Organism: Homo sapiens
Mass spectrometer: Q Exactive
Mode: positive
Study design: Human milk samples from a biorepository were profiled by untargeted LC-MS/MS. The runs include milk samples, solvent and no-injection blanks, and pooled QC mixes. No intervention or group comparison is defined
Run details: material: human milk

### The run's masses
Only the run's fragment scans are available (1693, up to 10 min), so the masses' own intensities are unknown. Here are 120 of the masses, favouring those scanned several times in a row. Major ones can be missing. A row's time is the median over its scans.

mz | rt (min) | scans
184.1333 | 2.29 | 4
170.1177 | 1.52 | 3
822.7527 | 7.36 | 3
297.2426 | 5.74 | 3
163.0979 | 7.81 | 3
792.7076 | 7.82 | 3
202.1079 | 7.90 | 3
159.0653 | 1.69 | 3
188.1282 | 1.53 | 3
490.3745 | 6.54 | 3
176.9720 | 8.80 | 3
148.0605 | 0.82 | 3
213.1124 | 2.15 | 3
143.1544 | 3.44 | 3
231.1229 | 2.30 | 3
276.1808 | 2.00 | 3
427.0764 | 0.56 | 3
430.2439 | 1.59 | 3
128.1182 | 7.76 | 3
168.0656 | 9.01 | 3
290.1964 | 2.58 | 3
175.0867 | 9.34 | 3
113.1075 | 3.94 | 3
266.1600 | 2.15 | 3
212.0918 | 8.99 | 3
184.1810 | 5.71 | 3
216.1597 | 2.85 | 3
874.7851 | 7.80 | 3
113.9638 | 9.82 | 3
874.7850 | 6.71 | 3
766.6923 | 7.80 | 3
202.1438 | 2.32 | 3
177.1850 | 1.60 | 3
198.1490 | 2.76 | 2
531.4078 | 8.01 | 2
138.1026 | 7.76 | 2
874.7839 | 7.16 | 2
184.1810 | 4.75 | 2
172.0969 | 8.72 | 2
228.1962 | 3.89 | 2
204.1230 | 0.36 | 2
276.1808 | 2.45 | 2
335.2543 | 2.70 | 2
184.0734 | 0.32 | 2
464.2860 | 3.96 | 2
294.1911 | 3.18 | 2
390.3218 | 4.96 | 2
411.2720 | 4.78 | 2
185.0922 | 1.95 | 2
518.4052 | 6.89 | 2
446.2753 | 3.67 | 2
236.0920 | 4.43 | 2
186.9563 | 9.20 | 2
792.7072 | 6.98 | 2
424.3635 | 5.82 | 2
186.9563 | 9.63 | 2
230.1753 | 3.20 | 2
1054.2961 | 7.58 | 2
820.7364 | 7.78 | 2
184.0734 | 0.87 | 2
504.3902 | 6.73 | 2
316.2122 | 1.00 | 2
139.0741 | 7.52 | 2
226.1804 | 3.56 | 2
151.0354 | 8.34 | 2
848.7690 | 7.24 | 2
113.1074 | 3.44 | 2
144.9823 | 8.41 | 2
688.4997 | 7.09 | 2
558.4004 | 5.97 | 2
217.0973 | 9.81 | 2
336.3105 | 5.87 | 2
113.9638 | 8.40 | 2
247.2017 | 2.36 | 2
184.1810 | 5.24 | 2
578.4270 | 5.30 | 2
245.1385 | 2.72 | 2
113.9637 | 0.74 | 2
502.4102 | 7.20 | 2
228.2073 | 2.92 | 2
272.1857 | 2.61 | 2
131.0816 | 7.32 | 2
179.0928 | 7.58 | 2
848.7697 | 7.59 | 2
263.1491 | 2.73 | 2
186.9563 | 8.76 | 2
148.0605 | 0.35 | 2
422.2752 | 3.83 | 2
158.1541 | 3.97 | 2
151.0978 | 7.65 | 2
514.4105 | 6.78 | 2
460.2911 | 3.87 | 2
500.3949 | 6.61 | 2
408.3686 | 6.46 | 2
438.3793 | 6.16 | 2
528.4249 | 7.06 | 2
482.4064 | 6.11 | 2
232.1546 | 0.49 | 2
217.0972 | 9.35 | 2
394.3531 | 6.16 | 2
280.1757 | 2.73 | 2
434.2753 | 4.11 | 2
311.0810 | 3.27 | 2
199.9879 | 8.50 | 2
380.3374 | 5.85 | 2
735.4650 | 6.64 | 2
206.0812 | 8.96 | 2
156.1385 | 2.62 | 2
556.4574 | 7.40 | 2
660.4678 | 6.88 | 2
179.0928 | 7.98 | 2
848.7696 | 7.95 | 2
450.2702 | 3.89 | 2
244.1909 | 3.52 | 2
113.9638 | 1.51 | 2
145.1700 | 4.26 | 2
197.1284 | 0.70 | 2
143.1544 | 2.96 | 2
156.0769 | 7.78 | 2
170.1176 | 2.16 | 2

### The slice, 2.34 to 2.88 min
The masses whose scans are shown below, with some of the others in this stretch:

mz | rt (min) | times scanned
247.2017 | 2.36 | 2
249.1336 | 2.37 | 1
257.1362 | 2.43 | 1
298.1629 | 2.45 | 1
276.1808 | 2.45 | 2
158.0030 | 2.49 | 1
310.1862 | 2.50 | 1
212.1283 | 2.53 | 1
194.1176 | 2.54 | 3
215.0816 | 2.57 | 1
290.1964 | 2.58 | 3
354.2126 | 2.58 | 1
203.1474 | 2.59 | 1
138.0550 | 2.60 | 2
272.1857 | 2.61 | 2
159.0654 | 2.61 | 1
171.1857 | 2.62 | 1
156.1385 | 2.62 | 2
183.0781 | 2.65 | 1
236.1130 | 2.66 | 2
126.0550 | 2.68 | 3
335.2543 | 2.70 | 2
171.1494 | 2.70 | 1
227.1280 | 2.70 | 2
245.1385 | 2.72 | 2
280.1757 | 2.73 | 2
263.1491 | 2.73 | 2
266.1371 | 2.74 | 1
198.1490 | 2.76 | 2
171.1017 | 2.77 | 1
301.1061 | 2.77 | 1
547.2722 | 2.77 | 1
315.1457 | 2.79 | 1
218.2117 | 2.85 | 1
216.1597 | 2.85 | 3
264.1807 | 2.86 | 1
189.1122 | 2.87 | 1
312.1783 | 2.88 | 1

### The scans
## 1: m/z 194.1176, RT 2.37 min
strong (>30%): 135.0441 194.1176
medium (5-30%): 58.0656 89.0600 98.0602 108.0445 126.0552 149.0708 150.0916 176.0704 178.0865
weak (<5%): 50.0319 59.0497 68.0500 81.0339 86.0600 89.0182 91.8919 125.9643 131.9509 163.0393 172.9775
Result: Ion formula C11H16NO2+; adduct and structure open. (p = 0.99).
Ranked candidates: (3-carboxyphenyl)methyl-trimethylazanium, C[N+](C)(C)Cc1cccc(C(=O)O)c1 as [M]+, p=0.22; (4-carboxyphenyl)methyl-trimethylazanium, C[N+](C)(C)Cc1ccc(C(=O)O)cc1 as [M]+, p=0.15; 1,3-Benzodioxolylbutanamine, CCC(N)Cc1ccc2c(c1)OCO2 as [M+H]+, p=0.08; C[N+](C)(C)Cc1ccc2c(c1)OCO2 as [M]+ (in silico), p=0.03; other, p=0.52
Fragment ions: 194.1176: precursor; 178.0865: C10H12NO2+ loss of CH4; 150.0916: C9H12NO+ loss of C2H4O; 135.0441: C8H7O2+ loss of C3H9N; 126.0552: C6H8NO2+ loss of C5H8; 108.0445: C6H6NO+ loss of C5H10O; 98.0602: C5H8NO+ loss of C6H8O; 86.0600: C4H8NO+ loss of C7H8O; 81.0339: C5H5O+ loss of C6H11NO; 68.0500: C4H6N+ loss of C7H10O2; 59.0497: C3H7O+ loss of C8H9NO; 58.0656: C3H8N+ loss of C8H8O2

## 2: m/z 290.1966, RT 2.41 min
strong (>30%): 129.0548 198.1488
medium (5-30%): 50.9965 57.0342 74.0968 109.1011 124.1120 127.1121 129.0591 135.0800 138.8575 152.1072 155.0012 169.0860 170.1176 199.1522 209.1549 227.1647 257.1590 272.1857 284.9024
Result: Ion formula C14H28NO5+; adduct and structure open. (p = 0.96).
Fragment ions: 272.1857: C14H26NO4+ loss of H2O; 227.1647: C13H23O3+ loss of CH5NO2; 198.1488: C11H20NO2+ loss of C3H8O3; 170.1176: C9H16NO2+ loss of C5H12O3; 152.1072: C9H14NO+; 135.0800: C9H11O+; 129.0548: C6H9O3+ loss of C8H19NO2; 127.1121: C8H15O+ loss of C6H13NO4; 124.1120: C8H14N+ loss of C6H14O5; 109.1011: C8H13+ loss of C6H15NO5; 74.0968: C4H12N+; 57.0342: C3H5O+

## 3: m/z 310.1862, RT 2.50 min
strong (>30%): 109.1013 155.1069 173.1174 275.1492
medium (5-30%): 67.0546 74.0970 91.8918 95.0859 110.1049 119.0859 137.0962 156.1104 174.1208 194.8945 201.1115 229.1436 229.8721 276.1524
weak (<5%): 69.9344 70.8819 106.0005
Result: Tentatively the lipid MG 10:1;O3 (C13H24O7, [M+NH4]+). (p = 0.50).
Fragment ions: 275.1492: C13H23O6+ loss of H2O + NH3; 229.1436: C12H21O4+; 201.1115: C10H17O4+; 173.1174: C9H17O3+ loss of C4H11NO4; 155.1069: C9H15O2+; 137.0962: C9H13O+; 119.0859: C9H11+; 109.1013: C8H13+; 95.0859: C7H11+; 67.0546: C5H7+

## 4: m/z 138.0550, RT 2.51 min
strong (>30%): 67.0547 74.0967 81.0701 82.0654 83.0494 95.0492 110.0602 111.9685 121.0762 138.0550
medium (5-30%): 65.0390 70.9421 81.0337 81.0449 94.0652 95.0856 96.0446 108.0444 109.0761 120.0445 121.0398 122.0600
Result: Ion formula C7H8NO2+; adduct and structure open. (p = 0.99).
Fragment ions: 138.0550: precursor; 120.0445: C7H6NO+ loss of H2O; 110.0602: C6H8NO+ loss of CO; 108.0444: C6H6NO+ loss of CH2O; 96.0446: C5H6NO+ loss of C2H2O; 95.0492: C6H7O+ loss of HNCO; 94.0652: C6H8N+ loss of CO2; 83.0494: C5H7O+ loss of C2HNO; 82.0654: C5H8N+ loss of C2O2; 81.0337: C5H5O+ loss of C2H3NO; 67.0547: C5H7+ loss of C2HNO2; 65.0390: C5H5+ loss of C2H3NO2

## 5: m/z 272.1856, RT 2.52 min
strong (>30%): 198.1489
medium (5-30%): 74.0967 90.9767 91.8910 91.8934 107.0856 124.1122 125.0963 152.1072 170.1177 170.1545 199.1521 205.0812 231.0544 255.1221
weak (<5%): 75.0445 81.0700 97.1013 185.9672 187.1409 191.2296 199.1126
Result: Likely formula C14H25NO4 ([M+H]+, ion C14H26NO4+). (p = 0.85).
Fragment ions: 198.1489: C11H20NO2+ loss of C3H6O2; 170.1545: C10H20NO+ loss of C4H6O3; 170.1177: C9H16NO2+ loss of C5H10O2; 152.1072: C9H14NO+ loss of C5H12O3; 125.0963: C8H13O+ loss of C6H13NO3; 124.1122: C8H14N+ loss of C6H12O4; 107.0856: C8H11+ loss of C6H15NO4; 97.1013: C7H13+ loss of C7H13NO4; 81.0700: C6H9+ loss of C8H17NO4; 75.0445: C3H7O2+ loss of C11H19NO2; 74.0967: C4H12N+ loss of C10H14O4

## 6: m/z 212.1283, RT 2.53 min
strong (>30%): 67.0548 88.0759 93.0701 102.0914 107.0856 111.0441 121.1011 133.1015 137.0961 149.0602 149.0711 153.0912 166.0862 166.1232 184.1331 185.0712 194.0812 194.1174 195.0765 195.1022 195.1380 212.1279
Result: Ion formula C11H18NO3+; adduct and structure open. (p = 1.00).
Fragment ions: 212.1279: precursor; 195.1022: C11H15O3+ loss of NH3; 194.1174: C11H16NO2+ loss of H2O; 184.1331: C10H18NO2+ loss of CO; 166.1232: C10H16NO+ loss of CH2O2; 166.0862: C9H12NO2+ loss of C2H6O; 153.0912: C9H13O2+ loss of C2H5NO; 149.0602: C9H9O2+; 137.0961: C9H13O+ loss of C2H5NO2; 133.1015: C10H13+ loss of CH5NO3; 121.1011: C9H13+ loss of C2H5NO3; 111.0441: C6H7O2+ loss of C5H11NO; 107.0856: C8H11+ loss of C3H7NO3; 93.0701: C7H9+ loss of C4H9NO3; 67.0548: C5H7+ loss of C6H11NO3

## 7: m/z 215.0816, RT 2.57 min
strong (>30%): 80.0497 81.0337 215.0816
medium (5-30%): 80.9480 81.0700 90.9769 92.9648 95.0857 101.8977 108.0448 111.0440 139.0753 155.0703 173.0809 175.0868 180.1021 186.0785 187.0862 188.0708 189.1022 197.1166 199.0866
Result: Ion formula C12H11N2O2+; adduct and structure open. (p = 0.98).
Fragment ions: 215.0816: precursor; 188.0708: C11H10NO2+ loss of HCN; 187.0862: C11H11N2O+ loss of CO; 111.0440: C6H7O2+ loss of C6H4N2; 108.0448: C6H6NO+ loss of C6H5NO; 81.0337: C5H5O+ loss of C7H6N2O; 80.0497: C5H6N+ loss of C7H5NO2

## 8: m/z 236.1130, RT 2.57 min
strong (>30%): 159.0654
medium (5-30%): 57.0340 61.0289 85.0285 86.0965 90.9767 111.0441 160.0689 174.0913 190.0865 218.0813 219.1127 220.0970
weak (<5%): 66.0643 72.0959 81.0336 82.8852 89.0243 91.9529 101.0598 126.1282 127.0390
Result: [M+NH4]+ of C9H14O6; best candidate, uncertain: triacetin, CC(=O)OCC(COC(C)=O)OC(C)=O. (p = 0.61).
Ranked candidates for C9H14O6 [M+NH4]+: triacetin, CC(=O)OCC(COC(C)=O)OC(C)=O, p=0.61; other, p=0.39
Fragment ions: 159.0654: C7H11O4+ loss of C2H7NO2; 127.0390: C6H7O3+; 111.0441: C6H7O2+; 85.0285: C4H5O2+ loss of C5H13NO4; 81.0336: C5H5O+; 61.0289: C2H5O2+ loss of C7H13NO4; 57.0340: C3H5O+ loss of C6H13NO5

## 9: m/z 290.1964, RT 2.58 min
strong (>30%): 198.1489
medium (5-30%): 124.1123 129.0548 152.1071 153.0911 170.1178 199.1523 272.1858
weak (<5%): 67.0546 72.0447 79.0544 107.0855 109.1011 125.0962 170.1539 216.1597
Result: Likely formula C14H27NO5 ([M+H]+, ion C14H28NO5+). (p = 0.95). Class: Fatty Acyls.
Ranked candidates for C14H27NO5 [M+H]+: CN(C)C(=O)CCCCCCCC(=O)OCC(O)CO (in silico), p=0.12; other, p=0.88
Fragment ions: 272.1858: C14H26NO4+ loss of H2O; 198.1489: C11H20NO2+ loss of C3H8O3; 170.1178: C9H16NO2+ loss of C5H12O3; 153.0911: C9H13O2+; 152.1071: C9H14NO+; 129.0548: C6H9O3+ loss of C8H19NO2; 125.0962: C8H13O+ loss of C6H15NO4; 124.1123: C8H14N+ loss of C6H14O5; 107.0855: C8H11+

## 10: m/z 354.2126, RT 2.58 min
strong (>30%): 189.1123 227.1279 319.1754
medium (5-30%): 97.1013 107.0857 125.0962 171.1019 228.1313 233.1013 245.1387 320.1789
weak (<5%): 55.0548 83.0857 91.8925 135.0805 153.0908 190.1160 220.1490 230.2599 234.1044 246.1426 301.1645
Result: Likely formula C15H28O8 ([M+NH4]+, ion C15H32NO8+). (p = 0.98). Class: Glycerolipids.
Ranked candidates for C15H28O8 [M+NH4]+: bis(2,3-dihydroxypropyl) nonanedioate, O=C(CCCCCCCC(=O)OCC(O)CO)OCC(O)CO, p=0.10; O=C(O)CCCCCCCC(=O)OCC(O)COCC(O)CO (in silico), p=0.05; other, p=0.85
Fragment ions: 319.1754: C15H27O7+ loss of H2O + NH3; 245.1387: C12H21O5+; 227.1279: C12H19O4+; 189.1123: C9H17O4+ loss of C6H15NO4; 171.1019: C9H15O3+; 135.0805: C9H11O+; 125.0962: C8H13O+; 107.0857: C8H11+; 97.1013: C7H13+; 83.0857: C6H11+

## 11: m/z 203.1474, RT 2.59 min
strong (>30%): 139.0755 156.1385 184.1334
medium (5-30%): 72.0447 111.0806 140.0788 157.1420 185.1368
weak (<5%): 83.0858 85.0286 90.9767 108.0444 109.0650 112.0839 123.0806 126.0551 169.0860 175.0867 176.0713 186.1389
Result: Likely formula C10H19NO3 ([M+H]+, ion C10H20NO3+). What was isolated is the M+1 isotope of that ion. (p = 0.83)

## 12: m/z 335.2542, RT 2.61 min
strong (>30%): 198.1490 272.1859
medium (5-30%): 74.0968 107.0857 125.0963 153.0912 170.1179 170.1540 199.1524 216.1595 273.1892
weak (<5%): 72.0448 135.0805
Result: Fragments with one fitting formula: 170.1540 C10H20NO+, 125.0963 C8H13O+, 107.0857 C8H11+, 74.0968 C4H12N+. No formula scored well. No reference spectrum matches.

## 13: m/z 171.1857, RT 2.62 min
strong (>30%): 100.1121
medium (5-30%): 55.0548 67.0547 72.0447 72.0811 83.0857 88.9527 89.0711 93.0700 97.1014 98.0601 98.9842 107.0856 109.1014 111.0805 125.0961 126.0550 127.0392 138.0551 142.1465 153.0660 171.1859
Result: Likely formula C10H22N2 ([M+H]+, ion C10H23N2+). (p = 0.89).
Fragment ions: 171.1859: precursor; 100.1121: C6H14N+ loss of C4H9N; 97.1014: C7H13+ loss of C3H10N2; 93.0700: C7H9+; 83.0857: C6H11+ loss of C4H12N2; 72.0811: C4H10N+ loss of C6H13N; 67.0547: C5H7+; 55.0548: C4H7+ loss of C6H16N2

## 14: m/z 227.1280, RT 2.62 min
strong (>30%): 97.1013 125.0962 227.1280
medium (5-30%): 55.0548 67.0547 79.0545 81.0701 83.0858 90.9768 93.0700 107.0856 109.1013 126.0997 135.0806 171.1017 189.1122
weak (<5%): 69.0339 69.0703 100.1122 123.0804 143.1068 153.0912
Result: Ion formula C12H19O4+; adduct and structure open. (p = 1.00).
Fragment ions: 227.1280: precursor; 189.1122: C9H17O4+ loss of C3H2; 171.1017: C9H15O3+ loss of C3H4O; 153.0912: C9H13O2+ loss of C3H6O2; 143.1068: C8H15O2+ loss of C4H4O2; 135.0806: C9H11O+ loss of C3H8O3; 125.0962: C8H13O+ loss of C4H6O3; 123.0804: C8H11O+ loss of C4H8O3; 109.1013: C8H13+ loss of C4H6O4; 107.0856: C8H11+ loss of C4H8O4; 97.1013: C7H13+ loss of C5H6O4; 93.0700: C7H9+ loss of C5H10O4; 83.0858: C6H11+ loss of C6H8O4; 81.0701: C6H9+ loss of C6H10O4; 79.0545: C6H7+ loss of C6H12O4; 69.0703: C5H9+ loss of C7H10O4; 69.0339: C4H5O+ loss of C8H14O3; 67.0547: C5H7+ loss of C7H12O4; 55.0548: C4H7+ loss of C8H12O4

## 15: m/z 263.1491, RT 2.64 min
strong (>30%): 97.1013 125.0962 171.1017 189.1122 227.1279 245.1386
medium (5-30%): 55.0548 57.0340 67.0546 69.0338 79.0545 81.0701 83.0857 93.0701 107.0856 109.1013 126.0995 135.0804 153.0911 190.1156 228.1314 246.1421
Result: Tentative: MG 9:1;O2 (C12H22O6, [M+H]+). Class: monoacylglycerol.
Fragment ions: 245.1386: C12H21O5+ loss of H2O; 227.1279: C12H19O4+ loss of 2 H2O; 189.1122: C9H17O4+ loss of C3H6O2; 171.1017: C9H15O3+ loss of C3H8O3; 153.0911: C9H13O2+; 135.0804: C9H11O+; 125.0962: C8H13O+ loss of C4H10O5; 109.1013: C8H13+ loss of C4H10O6; 107.0856: C8H11+; 97.1013: C7H13+ loss of C5H10O6; 93.0701: C7H9+; 83.0857: C6H11+ loss of C6H12O6; 81.0701: C6H9+ loss of C6H14O6; 79.0545: C6H7+; 69.0338: C4H5O+ loss of C8H18O5; 67.0546: C5H7+ loss of C7H16O6; 57.0340: C3H5O+; 55.0548: C4H7+

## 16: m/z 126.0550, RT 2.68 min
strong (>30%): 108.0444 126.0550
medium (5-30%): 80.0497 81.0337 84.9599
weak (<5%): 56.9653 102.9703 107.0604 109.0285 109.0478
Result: Likely formula C6H7NO2 ([M+H]+, ion C6H8NO2+). (p = 0.96). Class: Phenols.
Ranked candidates for C6H7NO2 [M+H]+: 4-aminobenzene-1,3-diol, Nc1ccc(O)cc1O, p=0.11; 4-Aminocatechol, Nc1ccc(O)c(O)c1, p=0.11; 3-aminobenzene-1,2-diol, Nc1cccc(O)c1O, p=0.07; 2-aminobenzene-1,3-diol, Nc1c(O)cccc1O, p=0.05; aminohydroquinone, Nc1cc(O)ccc1O, p=0.04; other, p=0.62
Fragment ions: 126.0550: precursor; 109.0285: C6H5O2+ loss of NH3; 108.0444: C6H6NO+ loss of H2O; 81.0337: C5H5O+ loss of CH3NO; 80.0497: C5H6N+ loss of CH2O2

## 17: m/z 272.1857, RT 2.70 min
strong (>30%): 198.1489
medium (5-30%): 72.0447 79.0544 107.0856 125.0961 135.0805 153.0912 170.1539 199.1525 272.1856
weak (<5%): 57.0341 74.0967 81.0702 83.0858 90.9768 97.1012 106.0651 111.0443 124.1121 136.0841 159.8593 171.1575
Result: Likely formula C14H25NO4 ([M+H]+, ion C14H26NO4+). (p = 0.74).
Fragment ions: 272.1856: precursor; 198.1489: C11H20NO2+ loss of C3H6O2; 170.1539: C10H20NO+ loss of C4H6O3; 153.0912: C9H13O2+ loss of C5H13NO2; 135.0805: C9H11O+; 125.0961: C8H13O+ loss of C6H13NO3; 107.0856: C8H11+ loss of C6H15NO4; 106.0651: C7H8N+; 79.0544: C6H7+ loss of C8H19NO4; 72.0447: C3H6NO+

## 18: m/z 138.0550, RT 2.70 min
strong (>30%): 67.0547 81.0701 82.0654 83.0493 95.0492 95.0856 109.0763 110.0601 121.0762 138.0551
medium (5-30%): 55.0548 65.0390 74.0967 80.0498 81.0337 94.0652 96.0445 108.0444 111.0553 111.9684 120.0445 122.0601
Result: Ion formula C7H8NO2+; adduct and structure open. (p = 0.99).
Fragment ions: 138.0551: precursor; 120.0445: C7H6NO+ loss of H2O; 110.0601: C6H8NO+ loss of CO; 108.0444: C6H6NO+ loss of CH2O; 96.0445: C5H6NO+ loss of C2H2O; 95.0492: C6H7O+ loss of HNCO; 94.0652: C6H8N+ loss of CO2; 83.0493: C5H7O+ loss of C2HNO; 82.0654: C5H8N+ loss of C2O2; 81.0337: C5H5O+ loss of C2H3NO; 80.0498: C5H6N+ loss of C2H2O2; 67.0547: C5H7+ loss of C2HNO2; 65.0390: C5H5+ loss of C2H3NO2; 55.0548: C4H7+ loss of C3HNO2

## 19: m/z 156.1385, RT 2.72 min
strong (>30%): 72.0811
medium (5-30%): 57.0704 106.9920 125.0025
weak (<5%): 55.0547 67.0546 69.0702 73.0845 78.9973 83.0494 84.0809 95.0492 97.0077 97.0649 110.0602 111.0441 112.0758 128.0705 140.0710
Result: Likely formula C9H17NO ([M+H]+, ion C9H18NO+). (p = 0.85).
Fragment ions: 72.0811: C4H10N+ loss of C5H8O; 57.0704: C4H9+ loss of C5H9NO

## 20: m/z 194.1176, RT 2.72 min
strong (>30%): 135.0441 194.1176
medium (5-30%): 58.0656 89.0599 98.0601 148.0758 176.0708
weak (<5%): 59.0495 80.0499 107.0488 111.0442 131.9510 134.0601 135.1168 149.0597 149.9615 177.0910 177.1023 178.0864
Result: Ion formula C11H16NO2+; adduct and structure open. (p = 0.99).
Ranked candidates: (3-carboxyphenyl)methyl-trimethylazanium, C[N+](C)(C)Cc1cccc(C(=O)O)c1 as [M]+, p=0.22; (4-carboxyphenyl)methyl-trimethylazanium, C[N+](C)(C)Cc1ccc(C(=O)O)cc1 as [M]+, p=0.15; 1,3-Benzodioxolylbutanamine, CCC(N)Cc1ccc2c(c1)OCO2 as [M+H]+, p=0.08; C[N+](C)(C)Cc1ccc2c(c1)OCO2 as [M]+ (in silico), p=0.03; other, p=0.52
Fragment ions: 194.1176: precursor; 178.0864: C10H12NO2+ loss of CH4; 177.0910: C11H13O2+ loss of NH3; 149.0597: C9H9O2+ loss of C2H7N; 148.0758: C9H10NO+ loss of C2H6O; 135.1168: C10H15+ loss of CHNO2; 135.0441: C8H7O2+ loss of C3H9N; 134.0601: C8H8NO+ loss of C3H8O; 111.0442: C6H7O2+ loss of C5H9N; 107.0488: C7H7O+ loss of C4H9NO; 98.0601: C5H8NO+ loss of C6H8O; 80.0499: C5H6N+ loss of C6H10O2; 59.0495: C3H7O+ loss of C8H9NO; 58.0656: C3H8N+ loss of C8H8O2

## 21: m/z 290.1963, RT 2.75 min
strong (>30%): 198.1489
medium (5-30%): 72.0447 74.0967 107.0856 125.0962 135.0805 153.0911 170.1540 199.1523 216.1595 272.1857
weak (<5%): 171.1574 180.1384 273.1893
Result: Likely formula C14H27NO5 ([M+H]+, ion C14H28NO5+). (p = 1.00). Class: Fatty Acyls.
Ranked candidates for C14H27NO5 [M+H]+: CN(C)C(=O)CCCCCCCC(=O)OCC(O)CO (in silico), p=0.12; other, p=0.88
Fragment ions: 272.1857: C14H26NO4+ loss of H2O; 216.1595: C11H22NO3+ loss of C3H6O2; 198.1489: C11H20NO2+ loss of C3H8O3; 170.1540: C10H20NO+ loss of C4H8O4; 153.0911: C9H13O2+; 135.0805: C9H11O+; 125.0962: C8H13O+ loss of C6H15NO4; 107.0856: C8H11+; 74.0967: C4H12N+; 72.0447: C3H6NO+

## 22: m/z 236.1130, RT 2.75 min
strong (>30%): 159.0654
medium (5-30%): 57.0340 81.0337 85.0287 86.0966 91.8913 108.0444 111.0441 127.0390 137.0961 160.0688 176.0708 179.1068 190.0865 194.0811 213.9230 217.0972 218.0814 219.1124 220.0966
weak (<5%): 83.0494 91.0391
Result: Tentative composition C9H18NO6+. (p = 0.86).
Ranked candidates for C9H14O6 [M+NH4]+: triacetin, CC(=O)OCC(COC(C)=O)OC(C)=O, p=0.26; (2-methoxy-2-oxoethyl) 4-acetyloxybutanoate, COC(=O)COC(=O)CCCOC(C)=O, p=0.03; other, p=0.71
Fragment ions: 159.0654: C7H11O4+ loss of C2H7NO2; 127.0390: C6H7O3+; 111.0441: C6H7O2+; 108.0444: C6H6NO+; 91.0391: C3H7O3+ loss of C6H11NO3; 86.0966: C5H12N+ loss of C4H6O6; 85.0287: C4H5O2+ loss of C5H13NO4; 83.0494: C5H7O+ loss of C4H11NO5; 81.0337: C5H5O+; 57.0340: C3H5O+ loss of C6H13NO5

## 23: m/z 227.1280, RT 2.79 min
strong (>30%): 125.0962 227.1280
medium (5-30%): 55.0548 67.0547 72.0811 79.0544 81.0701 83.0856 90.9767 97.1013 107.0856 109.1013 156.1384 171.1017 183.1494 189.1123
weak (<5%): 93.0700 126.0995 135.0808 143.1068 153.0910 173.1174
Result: Appears at about the same time as scan 15, and together they fit one molecule, C12H22O6, as [M+H]+ there and [M+H-2H2O]+ here. So this ion is probably C12H19O4+.
Fragment ions: 227.1280: precursor; 189.1123: C9H17O4+ loss of C3H2; 173.1174: C9H17O3+ loss of C3H2O; 171.1017: C9H15O3+ loss of C3H4O; 153.0910: C9H13O2+ loss of C3H6O2; 143.1068: C8H15O2+ loss of C4H4O2; 135.0808: C9H11O+ loss of C3H8O3; 125.0962: C8H13O+ loss of C4H6O3; 109.1013: C8H13+ loss of C4H6O4; 107.0856: C8H11+ loss of C4H8O4; 97.1013: C7H13+ loss of C5H6O4; 93.0700: C7H9+ loss of C5H10O4; 83.0856: C6H11+ loss of C6H8O4; 81.0701: C6H9+ loss of C6H10O4; 79.0544: C6H7+ loss of C6H12O4; 67.0547: C5H7+ loss of C7H12O4; 55.0548: C4H7+ loss of C8H12O4

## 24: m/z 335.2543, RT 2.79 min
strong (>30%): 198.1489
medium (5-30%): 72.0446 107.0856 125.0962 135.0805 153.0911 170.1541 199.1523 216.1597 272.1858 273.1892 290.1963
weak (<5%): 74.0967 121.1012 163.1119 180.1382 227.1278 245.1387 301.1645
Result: Fragments with one fitting formula: 170.1541 C10H20NO+, 135.0805 C9H11O+, 125.0962 C8H13O+, 107.0856 C8H11+, 72.0446 C3H6NO+. No formula scored well. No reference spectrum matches.

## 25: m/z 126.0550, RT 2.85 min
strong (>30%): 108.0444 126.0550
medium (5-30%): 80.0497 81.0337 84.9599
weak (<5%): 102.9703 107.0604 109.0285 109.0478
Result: Likely formula C6H7NO2 ([M+H]+, ion C6H8NO2+). (p = 0.96). Class: Phenols.
Ranked candidates for C6H7NO2 [M+H]+: 4-aminobenzene-1,3-diol, Nc1ccc(O)cc1O, p=0.11; 4-Aminocatechol, Nc1ccc(O)c(O)c1, p=0.11; 3-aminobenzene-1,2-diol, Nc1cccc(O)c1O, p=0.07; 2-aminobenzene-1,3-diol, Nc1c(O)cccc1O, p=0.05; aminohydroquinone, Nc1cc(O)ccc1O, p=0.04; other, p=0.62
Fragment ions: 126.0550: precursor; 109.0285: C6H5O2+ loss of NH3; 108.0444: C6H6NO+ loss of H2O; 81.0337: C5H5O+ loss of CH3NO; 80.0497: C5H6N+ loss of CH2O2

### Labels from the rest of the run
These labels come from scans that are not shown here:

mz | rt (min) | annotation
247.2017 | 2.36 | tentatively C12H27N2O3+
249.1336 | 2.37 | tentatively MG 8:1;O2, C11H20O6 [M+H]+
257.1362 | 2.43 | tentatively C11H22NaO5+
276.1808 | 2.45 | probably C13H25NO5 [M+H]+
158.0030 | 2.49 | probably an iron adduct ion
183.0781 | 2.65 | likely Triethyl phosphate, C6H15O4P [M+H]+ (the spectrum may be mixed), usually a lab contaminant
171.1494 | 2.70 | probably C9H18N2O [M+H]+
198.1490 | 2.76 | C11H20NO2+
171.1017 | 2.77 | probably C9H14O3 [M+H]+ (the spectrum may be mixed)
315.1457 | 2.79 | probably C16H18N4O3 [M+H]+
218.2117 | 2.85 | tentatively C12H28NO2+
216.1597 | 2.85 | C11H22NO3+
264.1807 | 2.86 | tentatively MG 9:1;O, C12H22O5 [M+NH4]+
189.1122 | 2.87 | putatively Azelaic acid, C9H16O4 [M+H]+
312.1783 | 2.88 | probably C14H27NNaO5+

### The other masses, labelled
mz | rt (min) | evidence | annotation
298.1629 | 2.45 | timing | probably [M+Na]+ of the molecule that gives 276.1808 (C13H25NO5)
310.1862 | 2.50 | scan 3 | tentatively MG 10:1;O3, C13H24O7 [M+NH4]+
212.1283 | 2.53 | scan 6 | C11H18NO3+
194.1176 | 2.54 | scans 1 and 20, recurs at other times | C11H16NO2+ (perhaps background, or a peak's tail)
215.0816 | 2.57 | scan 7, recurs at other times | C12H11N2O2+ (perhaps background, or a peak's tail)
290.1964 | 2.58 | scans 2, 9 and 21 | probably C14H27NO5 [M+H]+
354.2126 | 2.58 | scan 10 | probably C15H28O8 [M+NH4]+
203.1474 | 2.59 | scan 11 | perhaps an isotope peak of C10H20NO3+
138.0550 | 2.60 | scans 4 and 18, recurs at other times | C7H8NO2+ (perhaps background, or a peak's tail)
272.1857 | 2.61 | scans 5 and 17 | probably C14H25NO4 [M+H]+
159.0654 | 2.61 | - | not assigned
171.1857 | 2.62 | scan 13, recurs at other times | probably C10H22N2 [M+H]+ (perhaps background, or a peak's tail)
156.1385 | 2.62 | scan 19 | probably C9H17NO [M+H]+
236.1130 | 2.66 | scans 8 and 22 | tentatively triacetin, C9H14O6 [M+NH4]+
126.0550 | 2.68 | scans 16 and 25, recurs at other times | probably C6H7NO2 [M+H]+ (perhaps background, or a peak's tail)
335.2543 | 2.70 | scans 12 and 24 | not assigned
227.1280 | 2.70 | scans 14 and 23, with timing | probably [M+H-2H2O]+ of the molecule that gives 263.1491 (tentatively MG 9:1;O2 or an isomer)
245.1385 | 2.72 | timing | probably [M+H-H2O]+ of the molecule that gives 263.1491 (tentatively MG 9:1;O2 or an isomer)
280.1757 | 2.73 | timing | probably [M+NH4]+ of the molecule that gives 263.1491 (tentatively MG 9:1;O2 or an isomer)
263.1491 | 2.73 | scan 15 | tentatively MG 9:1;O2 or an isomer, C12H22O6 [M+H]+
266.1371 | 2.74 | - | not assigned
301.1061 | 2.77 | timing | probably [M+K]+ of the molecule that gives 263.1491 (tentatively MG 9:1;O2 or an isomer)
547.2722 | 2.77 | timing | probably [2M+Na]+ of the molecule that gives 263.1491 (tentatively MG 9:1;O2 or an isomer)

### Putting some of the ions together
- At 2.45 min, 2 masses probably come from one molecule, C13H25NO5: 276.1808 [M+H]+ and 298.1629 [M+Na]+.
- At 2.73 min, 6 masses probably come from one molecule, tentatively MG 9:1;O2 or an isomer (C12H22O6): 263.1491 [M+H]+, 280.1757 [M+NH4]+, 301.1061 [M+K]+, 245.1385 [M+H-H2O]+, 227.1280 [M+H-2H2O]+ and 547.2722 [2M+Na]+.